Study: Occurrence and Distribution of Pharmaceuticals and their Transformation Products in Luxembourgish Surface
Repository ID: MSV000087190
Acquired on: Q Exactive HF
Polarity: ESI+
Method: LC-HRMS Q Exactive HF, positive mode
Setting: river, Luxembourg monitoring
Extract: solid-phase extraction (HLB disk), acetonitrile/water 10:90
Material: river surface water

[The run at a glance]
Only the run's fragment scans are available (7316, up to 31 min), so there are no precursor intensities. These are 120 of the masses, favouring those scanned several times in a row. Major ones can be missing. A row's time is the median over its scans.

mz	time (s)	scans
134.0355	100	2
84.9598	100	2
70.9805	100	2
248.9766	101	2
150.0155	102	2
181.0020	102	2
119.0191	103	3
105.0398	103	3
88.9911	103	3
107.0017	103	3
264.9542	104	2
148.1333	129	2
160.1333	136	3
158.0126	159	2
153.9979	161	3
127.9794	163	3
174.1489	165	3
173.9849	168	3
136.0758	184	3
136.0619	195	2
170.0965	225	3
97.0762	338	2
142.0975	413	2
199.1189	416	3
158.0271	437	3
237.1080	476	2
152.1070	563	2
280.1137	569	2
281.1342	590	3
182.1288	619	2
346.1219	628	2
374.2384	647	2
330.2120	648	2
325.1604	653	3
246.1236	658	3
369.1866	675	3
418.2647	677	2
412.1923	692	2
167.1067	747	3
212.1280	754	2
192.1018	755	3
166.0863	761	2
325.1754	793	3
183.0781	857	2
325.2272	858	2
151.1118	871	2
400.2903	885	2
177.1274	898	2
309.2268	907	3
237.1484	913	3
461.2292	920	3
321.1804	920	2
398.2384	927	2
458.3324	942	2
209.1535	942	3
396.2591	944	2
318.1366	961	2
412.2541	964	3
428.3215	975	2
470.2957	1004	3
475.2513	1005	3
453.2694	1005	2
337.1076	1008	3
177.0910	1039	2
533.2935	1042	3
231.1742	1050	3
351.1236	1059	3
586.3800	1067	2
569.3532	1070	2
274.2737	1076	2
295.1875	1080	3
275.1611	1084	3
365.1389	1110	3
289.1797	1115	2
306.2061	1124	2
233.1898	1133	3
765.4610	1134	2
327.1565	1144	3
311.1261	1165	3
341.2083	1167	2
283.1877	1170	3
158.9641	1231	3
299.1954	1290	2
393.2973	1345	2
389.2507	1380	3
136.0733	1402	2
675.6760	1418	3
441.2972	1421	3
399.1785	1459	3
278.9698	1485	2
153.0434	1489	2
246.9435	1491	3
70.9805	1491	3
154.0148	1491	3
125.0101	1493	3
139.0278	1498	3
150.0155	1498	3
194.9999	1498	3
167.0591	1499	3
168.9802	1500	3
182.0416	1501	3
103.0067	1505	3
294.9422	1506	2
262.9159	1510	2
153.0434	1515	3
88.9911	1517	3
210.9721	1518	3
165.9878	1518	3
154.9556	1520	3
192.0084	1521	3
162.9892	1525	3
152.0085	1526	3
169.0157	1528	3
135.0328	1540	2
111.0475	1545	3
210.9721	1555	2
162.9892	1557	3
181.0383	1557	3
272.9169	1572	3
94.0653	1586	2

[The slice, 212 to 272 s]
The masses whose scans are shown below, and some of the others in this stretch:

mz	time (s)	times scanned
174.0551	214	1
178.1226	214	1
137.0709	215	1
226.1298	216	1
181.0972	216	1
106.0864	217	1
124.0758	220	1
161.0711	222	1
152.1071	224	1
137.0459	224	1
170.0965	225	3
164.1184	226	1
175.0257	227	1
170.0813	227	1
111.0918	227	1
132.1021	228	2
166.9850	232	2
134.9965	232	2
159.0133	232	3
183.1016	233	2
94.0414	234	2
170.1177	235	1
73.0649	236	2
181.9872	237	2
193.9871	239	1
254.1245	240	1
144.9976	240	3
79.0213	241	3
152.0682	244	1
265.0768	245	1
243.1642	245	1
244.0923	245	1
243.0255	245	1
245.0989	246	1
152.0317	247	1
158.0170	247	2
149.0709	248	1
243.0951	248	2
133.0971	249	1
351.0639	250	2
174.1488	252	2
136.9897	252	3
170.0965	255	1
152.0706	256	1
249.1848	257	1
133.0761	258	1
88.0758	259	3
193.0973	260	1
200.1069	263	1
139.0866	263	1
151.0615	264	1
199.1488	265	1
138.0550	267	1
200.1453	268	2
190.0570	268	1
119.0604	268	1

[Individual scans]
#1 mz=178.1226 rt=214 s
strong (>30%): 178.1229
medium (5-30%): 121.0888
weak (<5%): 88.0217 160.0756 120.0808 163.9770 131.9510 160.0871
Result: The ion is C11H16NO+.
Candidates for C11H16NO [M]+, with the chance of each:
dimethyl-(2-oxopropyl)-phenylazanium, CC(=O)C[N+](C)(C)c1ccccc1 14%
other 86%
Peak formulas, by exact mass:
178.1229 = C11H16NO+ precursor
121.0888 = C8H11N+•
120.0808 = C8H10N+ (C3H6O lost)

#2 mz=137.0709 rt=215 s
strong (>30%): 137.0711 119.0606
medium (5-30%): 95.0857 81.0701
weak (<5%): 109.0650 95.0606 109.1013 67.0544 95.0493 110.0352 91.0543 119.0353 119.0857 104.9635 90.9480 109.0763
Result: The ion is C7H9N2O+.
Peak formulas, by exact mass:
137.0711 = C7H9N2O+ precursor
119.0606 = C7H7N2+ (H2O lost)
95.0606 = C5H7N2+ (C2H2O lost)
95.0493 = C6H7O+ (CH2N2 lost)
81.0701 = C6H9+ (CN2O lost)
67.0544 = C5H7+ (C2H2N2O lost)

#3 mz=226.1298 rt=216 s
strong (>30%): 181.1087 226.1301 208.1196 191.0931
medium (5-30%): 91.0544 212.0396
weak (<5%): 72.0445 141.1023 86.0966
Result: Likely formula C9H15N5O2 ([M+H]+, ion C9H16N5O2+).
Peak formulas, by exact mass:
226.1301 = C9H16N5O2+ precursor
208.1196 = C9H14N5O+ (H2O lost)
191.0931 = C9H11N4O+ (H2O + NH3 lost)
181.1087 = C8H13N4O+ (CH3NO lost)

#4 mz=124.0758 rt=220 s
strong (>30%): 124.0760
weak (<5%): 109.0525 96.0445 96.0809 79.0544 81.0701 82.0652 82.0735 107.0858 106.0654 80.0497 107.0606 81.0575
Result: The ion is C7H10NO+.
Peak formulas, by exact mass:
124.0760 = C7H10NO+ precursor
109.0525 = C6H7NO+•
106.0654 = C7H8N+ (H2O lost)
96.0809 = C6H10N+ (CO lost)
96.0445 = C5H6NO+ (C2H4 lost)
82.0652 = C5H8N+ (C2H2O lost)
81.0701 = C6H9+ (HNCO lost)
80.0497 = C5H6N+ (C2H4O lost)
79.0544 = C6H7+ (CH3NO lost)

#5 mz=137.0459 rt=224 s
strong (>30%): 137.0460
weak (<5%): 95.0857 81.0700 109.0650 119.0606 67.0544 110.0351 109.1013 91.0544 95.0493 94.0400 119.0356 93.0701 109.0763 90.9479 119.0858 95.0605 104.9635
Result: Tentative composition C5H5N4O+.

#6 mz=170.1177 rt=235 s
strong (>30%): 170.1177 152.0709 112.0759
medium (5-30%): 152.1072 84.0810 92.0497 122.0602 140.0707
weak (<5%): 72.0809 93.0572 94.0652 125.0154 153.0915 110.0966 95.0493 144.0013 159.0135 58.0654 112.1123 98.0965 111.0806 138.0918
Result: Likely formula C9H15NO2 ([M+H]+, ion C9H16NO2+).
Peak formulas, by exact mass:
170.1177 = C9H16NO2+ precursor
153.0915 = C9H13O2+ (NH3 lost)
152.1072 = C9H14NO+ (H2O lost)
140.0707 = C7H10NO2+ (C2H6 lost)
122.0602 = C7H8NO+
112.0759 = C6H10NO+ (C3H6O lost)
110.0966 = C7H12N+ (C2H4O2 lost)
95.0493 = C6H7O+ (C3H9NO lost)
94.0652 = C6H8N+ (C3H8O2 lost)
92.0497 = C6H6N+
84.0810 = C5H10N+ (C4H6O2 lost)
72.0809 = C4H10N+ (C5H6O2 lost)

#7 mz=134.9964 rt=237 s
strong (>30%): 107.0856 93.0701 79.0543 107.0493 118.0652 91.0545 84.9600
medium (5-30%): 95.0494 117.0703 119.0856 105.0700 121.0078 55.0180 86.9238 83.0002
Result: Reads as inorganic or metal-containing ion. A better scan would help confirm this.

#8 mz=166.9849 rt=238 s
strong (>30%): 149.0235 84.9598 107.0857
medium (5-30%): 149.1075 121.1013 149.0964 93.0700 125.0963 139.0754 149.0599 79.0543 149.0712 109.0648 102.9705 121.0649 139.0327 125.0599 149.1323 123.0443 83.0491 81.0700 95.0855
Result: Not annotated.

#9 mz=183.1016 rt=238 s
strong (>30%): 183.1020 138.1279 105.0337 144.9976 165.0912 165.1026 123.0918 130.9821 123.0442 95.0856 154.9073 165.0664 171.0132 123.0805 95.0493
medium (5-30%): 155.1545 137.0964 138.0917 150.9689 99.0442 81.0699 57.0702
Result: Likely formula C10H14O3 ([M+H]+, ion C10H15O3+).

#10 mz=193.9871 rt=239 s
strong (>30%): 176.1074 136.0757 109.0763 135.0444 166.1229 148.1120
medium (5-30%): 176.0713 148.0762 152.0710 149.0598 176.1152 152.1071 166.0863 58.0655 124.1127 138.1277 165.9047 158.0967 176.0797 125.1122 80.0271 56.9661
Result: Unassigned.

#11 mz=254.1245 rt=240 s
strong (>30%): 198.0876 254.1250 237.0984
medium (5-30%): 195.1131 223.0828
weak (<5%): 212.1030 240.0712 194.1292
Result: Likely formula C10H15N5O3 ([M+H]+, ion C10H16N5O3+).
Peak formulas, by exact mass:
254.1250 = C10H16N5O3+ precursor
237.0984 = C10H13N4O3+ (NH3 lost)
223.0828 = C9H11N4O3+ (CH5N lost)
212.1030 = C9H14N3O3+ (CH2N2 lost)
198.0876 = C8H12N3O3+ (C2H4N2 lost)

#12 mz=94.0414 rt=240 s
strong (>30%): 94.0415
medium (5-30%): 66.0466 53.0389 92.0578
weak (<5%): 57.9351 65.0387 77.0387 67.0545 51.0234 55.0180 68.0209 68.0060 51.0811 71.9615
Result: Precursor loses CO to 66.0466. Small ions: 77.0387 C6H5+, 65.0387 C5H5+, 55.0180 C3H3O+, 53.0389 C4H5+, 51.0234 C4H3+.

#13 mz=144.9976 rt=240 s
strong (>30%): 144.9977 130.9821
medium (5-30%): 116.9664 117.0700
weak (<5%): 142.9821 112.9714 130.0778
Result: Reads as inorganic or metal-containing ion.

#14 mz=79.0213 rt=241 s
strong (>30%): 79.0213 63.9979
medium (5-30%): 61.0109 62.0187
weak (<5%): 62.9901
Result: Dimethyl sulfoxide, C[S+](C)[O-]; C2H6OS, [M+H]+. No standard was run.
Candidates for C2H6OS [M+H]+, with the chance of each:
Dimethyl sulfoxide, C[S+](C)[O-] 90%
other 10%
Peak formulas, by exact mass:
79.0213 = C2H7OS+ precursor
61.0109 = C2H5S+ (H2O lost)

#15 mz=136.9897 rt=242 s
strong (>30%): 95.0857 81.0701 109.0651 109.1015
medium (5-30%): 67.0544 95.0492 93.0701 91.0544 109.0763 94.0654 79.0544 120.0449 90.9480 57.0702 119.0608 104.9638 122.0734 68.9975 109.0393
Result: Precursor loses CH4O to 104.9638, C2H6O to 90.9480.

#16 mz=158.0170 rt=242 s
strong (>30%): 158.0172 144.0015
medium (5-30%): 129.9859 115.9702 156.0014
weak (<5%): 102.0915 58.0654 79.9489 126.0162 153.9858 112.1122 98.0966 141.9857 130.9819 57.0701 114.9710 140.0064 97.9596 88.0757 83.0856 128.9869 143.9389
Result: Reads as metal adduct ion.

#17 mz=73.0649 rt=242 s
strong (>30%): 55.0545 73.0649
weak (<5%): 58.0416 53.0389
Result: Likely formula C4H8O ([M+H]+, ion C4H9O+). Likely class: Organooxygen compounds.
Candidates for C4H8O [M+H]+, with the chance of each:
Butanone, CCC(C)=O 47%
2-methylpropanal, CC(C)C=O 11%
other 42%
Peak formulas, by exact mass:
73.0649 = C4H9O+ precursor
55.0545 = C4H7+ (H2O lost)

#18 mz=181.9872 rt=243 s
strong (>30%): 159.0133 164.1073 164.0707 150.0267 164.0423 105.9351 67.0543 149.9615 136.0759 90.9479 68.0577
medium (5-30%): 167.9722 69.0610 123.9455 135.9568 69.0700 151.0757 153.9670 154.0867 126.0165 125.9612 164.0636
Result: Reads as inorganic or metal-containing ion. A better scan would help confirm this.

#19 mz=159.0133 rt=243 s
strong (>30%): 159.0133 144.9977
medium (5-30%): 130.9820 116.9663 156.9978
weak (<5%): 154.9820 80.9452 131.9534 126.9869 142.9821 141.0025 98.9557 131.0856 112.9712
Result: Reads as inorganic or metal-containing ion. A better scan would help confirm this.

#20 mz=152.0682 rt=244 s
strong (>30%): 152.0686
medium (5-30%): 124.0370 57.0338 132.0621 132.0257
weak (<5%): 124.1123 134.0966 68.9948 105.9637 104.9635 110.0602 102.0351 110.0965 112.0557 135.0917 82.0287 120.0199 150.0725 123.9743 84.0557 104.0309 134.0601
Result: Tentative composition C6H11NNaO2+. Another ion of the same compound would help confirm this.
Peak formulas, by exact mass:
152.0686 = C6H11NNaO2+ precursor
124.0370 = C4H7NNaO2+ (C2H4 lost)
110.0602 = C6H8NO+
82.0287 = C4H4NO+
68.9948 = CH2NaO2+ (C5H9N lost)
57.0338 = C3H5O+ (C3H6NNaO lost)

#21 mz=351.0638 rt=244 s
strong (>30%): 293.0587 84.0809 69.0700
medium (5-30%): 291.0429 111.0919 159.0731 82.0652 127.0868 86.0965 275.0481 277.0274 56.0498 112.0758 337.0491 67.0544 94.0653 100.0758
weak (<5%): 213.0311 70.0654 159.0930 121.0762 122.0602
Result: Precursor loses C2H4O2 to 291.0429. Small ions: 127.0868 C6H11N2O+, 112.0758 C6H10NO+, 111.0919 C6H11N2+, 100.0758 C5H10NO+, 94.0653 C6H8N+, 86.0965 C5H12N+, 84.0809 C5H10N+, 82.0652 C5H8N+, 69.0700 C5H9+, 67.0544 C5H7+, 56.0498 C3H6N+. Candidate ion formulas, none certain: C15H15N2O6S+ 0.12.

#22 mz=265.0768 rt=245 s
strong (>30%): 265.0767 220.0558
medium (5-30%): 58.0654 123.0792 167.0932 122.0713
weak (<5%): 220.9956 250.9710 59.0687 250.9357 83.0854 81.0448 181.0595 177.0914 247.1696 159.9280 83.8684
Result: [M+Na]+ of C8H13F3N2O3; best candidate, uncertain: N(6)-trifluoroacetyl-lysine, NC(CCCCNC(=O)C(F)(F)F)C(=O)O. Likely class: Carboxylic acids and derivatives. Another ion of the same compound would help confirm this.
Peak formulas, by exact mass:
265.0767 = C8H13F3N2NaO3+ precursor
220.0558 = C7H10F3NNaO2+ (CH3NO lost)
123.0792 = C6H12NaO+ (C2HF3N2O2 lost)
58.0654 = C3H8N+

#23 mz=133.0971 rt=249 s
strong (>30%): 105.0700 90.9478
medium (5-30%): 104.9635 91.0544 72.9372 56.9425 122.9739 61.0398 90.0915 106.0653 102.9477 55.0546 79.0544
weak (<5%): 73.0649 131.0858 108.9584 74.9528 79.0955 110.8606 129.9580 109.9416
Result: Tentative composition C5H13N2O2+. Another ion of the same compound would help confirm this.

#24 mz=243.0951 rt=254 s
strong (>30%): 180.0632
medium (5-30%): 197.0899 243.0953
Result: Elutes with scan 22, and together they fit one molecule, C8H13F3N2O3, as [M+Na]+ there and [M+H]+ here. [M+H]+ of C8H13F3N2O3; best candidate, uncertain: N(6)-trifluoroacetyl-lysine, NC(CCCCNC(=O)C(F)(F)F)C(=O)O.
Candidates for C8H13F3N2O3 [M+H]+, with the chance of each:
N(6)-trifluoroacetyl-lysine, NC(CCCCNC(=O)C(F)(F)F)C(=O)O 64%
other 36%
Peak formulas, by exact mass:
243.0953 = C8H14F3N2O3+ precursor
197.0899 = C7H12F3N2O+ (CH2O2 lost)
180.0632 = C7H9F3NO+ (CH5NO2 lost)

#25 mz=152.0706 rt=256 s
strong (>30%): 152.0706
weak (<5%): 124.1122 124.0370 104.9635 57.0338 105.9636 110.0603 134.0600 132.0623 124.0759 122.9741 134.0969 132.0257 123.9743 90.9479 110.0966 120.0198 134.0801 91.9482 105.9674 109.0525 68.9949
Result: The ion is C8H10NO2+.

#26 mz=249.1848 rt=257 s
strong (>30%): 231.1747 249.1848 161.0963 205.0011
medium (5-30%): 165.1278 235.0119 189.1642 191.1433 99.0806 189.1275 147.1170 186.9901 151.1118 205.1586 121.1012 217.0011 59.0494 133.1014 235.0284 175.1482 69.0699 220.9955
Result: Likely formula C16H24O2 ([M+H]+, ion C16H25O2+).
Peak formulas, by exact mass:
249.1848 = C16H25O2+ precursor
231.1747 = C16H23O+ (H2O lost)
205.1586 = C14H21O+ (C2H4O lost)
191.1433 = C13H19O+ (C3H6O lost)
189.1642 = C14H21+ (C2H4O2 lost)
189.1275 = C13H17O+ (C3H8O lost)
175.1482 = C13H19+ (C3H6O2 lost)
165.1278 = C11H17O+ (C5H8O lost)
161.0963 = C11H13O+ (C5H12O lost)
151.1118 = C10H15O+ (C6H10O lost)
147.1170 = C11H15+ (C5H10O2 lost)
133.1014 = C10H13+ (C6H12O2 lost)
121.1012 = C9H13+ (C7H12O2 lost)
99.0806 = C6H11O+ (C10H14O lost)
69.0699 = C5H9+ (C11H16O2 lost)
59.0494 = C3H7O+ (C13H18O lost)

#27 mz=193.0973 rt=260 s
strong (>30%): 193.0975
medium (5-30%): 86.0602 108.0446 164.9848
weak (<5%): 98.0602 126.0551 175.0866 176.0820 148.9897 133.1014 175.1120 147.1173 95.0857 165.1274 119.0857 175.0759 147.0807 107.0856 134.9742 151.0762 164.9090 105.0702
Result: The ion is C10H13N2O2+.
Peak formulas, by exact mass:
193.0975 = C10H13N2O2+ precursor
175.0866 = C10H11N2O+ (H2O lost)
126.0551 = C6H8NO2+ (C4H5N lost)
108.0446 = C6H6NO+ (C4H7NO lost)
98.0602 = C5H8NO+ (C5H5NO lost)
86.0602 = C4H8NO+ (C6H5NO lost)

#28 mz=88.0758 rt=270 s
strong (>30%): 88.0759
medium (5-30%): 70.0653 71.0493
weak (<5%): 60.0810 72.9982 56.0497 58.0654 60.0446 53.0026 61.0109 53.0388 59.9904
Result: Likely formula C4H9NO ([M+H]+, ion C4H10NO+).
Candidates for C4H9NO [M+H]+, with the chance of each:
3-iminobutan-2-ol, CC(=N)C(C)O 7%
4-iminobutan-2-ol, CC(O)CC=N 7%
4-iminobutan-1-ol, N=CCCCO 5%
other 81%
Peak formulas, by exact mass:
88.0759 = C4H10NO+ precursor
71.0493 = C4H7O+ (NH3 lost)
70.0653 = C4H8N+ (H2O lost)
60.0810 = C3H10N+ (CO lost)
60.0446 = C2H6NO+ (C2H4 lost)
58.0654 = C3H8N+ (CH2O lost)
56.0497 = C3H6N+ (CH4O lost)

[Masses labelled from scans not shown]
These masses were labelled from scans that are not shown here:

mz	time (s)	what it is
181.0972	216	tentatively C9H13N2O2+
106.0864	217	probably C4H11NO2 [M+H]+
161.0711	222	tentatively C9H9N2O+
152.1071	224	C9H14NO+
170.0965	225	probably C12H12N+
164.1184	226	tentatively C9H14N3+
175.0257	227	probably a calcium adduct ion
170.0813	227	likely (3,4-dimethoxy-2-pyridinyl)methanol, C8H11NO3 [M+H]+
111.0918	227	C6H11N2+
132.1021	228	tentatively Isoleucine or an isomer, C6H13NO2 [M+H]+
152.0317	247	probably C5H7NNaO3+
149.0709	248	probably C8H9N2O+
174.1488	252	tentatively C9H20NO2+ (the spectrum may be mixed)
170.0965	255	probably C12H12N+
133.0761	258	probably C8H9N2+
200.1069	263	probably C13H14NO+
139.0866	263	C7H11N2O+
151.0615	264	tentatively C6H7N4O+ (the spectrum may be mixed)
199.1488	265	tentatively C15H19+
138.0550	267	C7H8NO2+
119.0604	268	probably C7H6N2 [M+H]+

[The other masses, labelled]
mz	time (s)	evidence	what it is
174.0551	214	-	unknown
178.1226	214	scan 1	C11H16NO+
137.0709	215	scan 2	C7H9N2O+
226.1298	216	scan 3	probably C9H15N5O2 [M+H]+
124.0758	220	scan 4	C7H10NO+
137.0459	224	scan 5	tentatively C5H5N4O+
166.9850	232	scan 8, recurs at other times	unknown (perhaps background, or a peak's tail)
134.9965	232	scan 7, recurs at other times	probably an inorganic or metal-containing ion (perhaps background, or a peak's tail)
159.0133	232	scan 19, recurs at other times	probably an inorganic or metal-containing ion (perhaps background, or a peak's tail)
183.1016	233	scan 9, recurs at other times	probably C10H14O3 [M+H]+ (perhaps background, or a peak's tail)
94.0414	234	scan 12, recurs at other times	unknown (perhaps background, or a peak's tail)
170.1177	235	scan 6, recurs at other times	probably C9H15NO2 [M+H]+ (perhaps background, or a peak's tail)
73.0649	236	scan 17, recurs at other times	probably C4H8O [M+H]+ (perhaps background, or a peak's tail)
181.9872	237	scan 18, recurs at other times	probably an inorganic or metal-containing ion (perhaps background, or a peak's tail)
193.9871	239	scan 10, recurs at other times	unknown (perhaps background, or a peak's tail)
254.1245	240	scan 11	probably C10H15N5O3 [M+H]+
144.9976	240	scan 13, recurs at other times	probably an inorganic or metal-containing ion (perhaps background, or a peak's tail)
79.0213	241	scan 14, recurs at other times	Dimethyl sulfoxide, C2H6OS [M+H]+, usually a lab contaminant (perhaps background, or a peak's tail)
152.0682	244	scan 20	tentatively C6H11NNaO2+
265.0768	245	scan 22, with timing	probably [M+Na]+ of the molecule that gives 243.0951 (tentatively N(6)-trifluoroacetyl-lysine)
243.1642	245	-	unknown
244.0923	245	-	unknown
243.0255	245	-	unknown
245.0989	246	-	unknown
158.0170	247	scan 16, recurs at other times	probably a metal adduct ion (perhaps background, or a peak's tail)
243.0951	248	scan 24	tentatively N(6)-trifluoroacetyl-lysine, C8H13F3N2O3 [M+H]+
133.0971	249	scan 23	tentatively C5H13N2O2+
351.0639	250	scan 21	unknown
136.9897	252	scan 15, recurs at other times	unknown (perhaps background, or a peak's tail)
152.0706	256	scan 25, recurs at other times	probably C8H10NO2+ (perhaps background, or a peak's tail)
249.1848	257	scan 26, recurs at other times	probably C16H24O2 [M+H]+ (perhaps background, or a peak's tail)
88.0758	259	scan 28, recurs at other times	probably C4H9NO [M+H]+ (perhaps background, or a peak's tail)
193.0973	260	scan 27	C10H13N2O2+
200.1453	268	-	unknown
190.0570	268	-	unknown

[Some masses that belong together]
- At 248 s, 2 masses probably come from one molecule, tentatively N(6)-trifluoroacetyl-lysine (C8H13F3N2O3): 243.0951 [M+H]+ and 265.0768 [M+Na]+.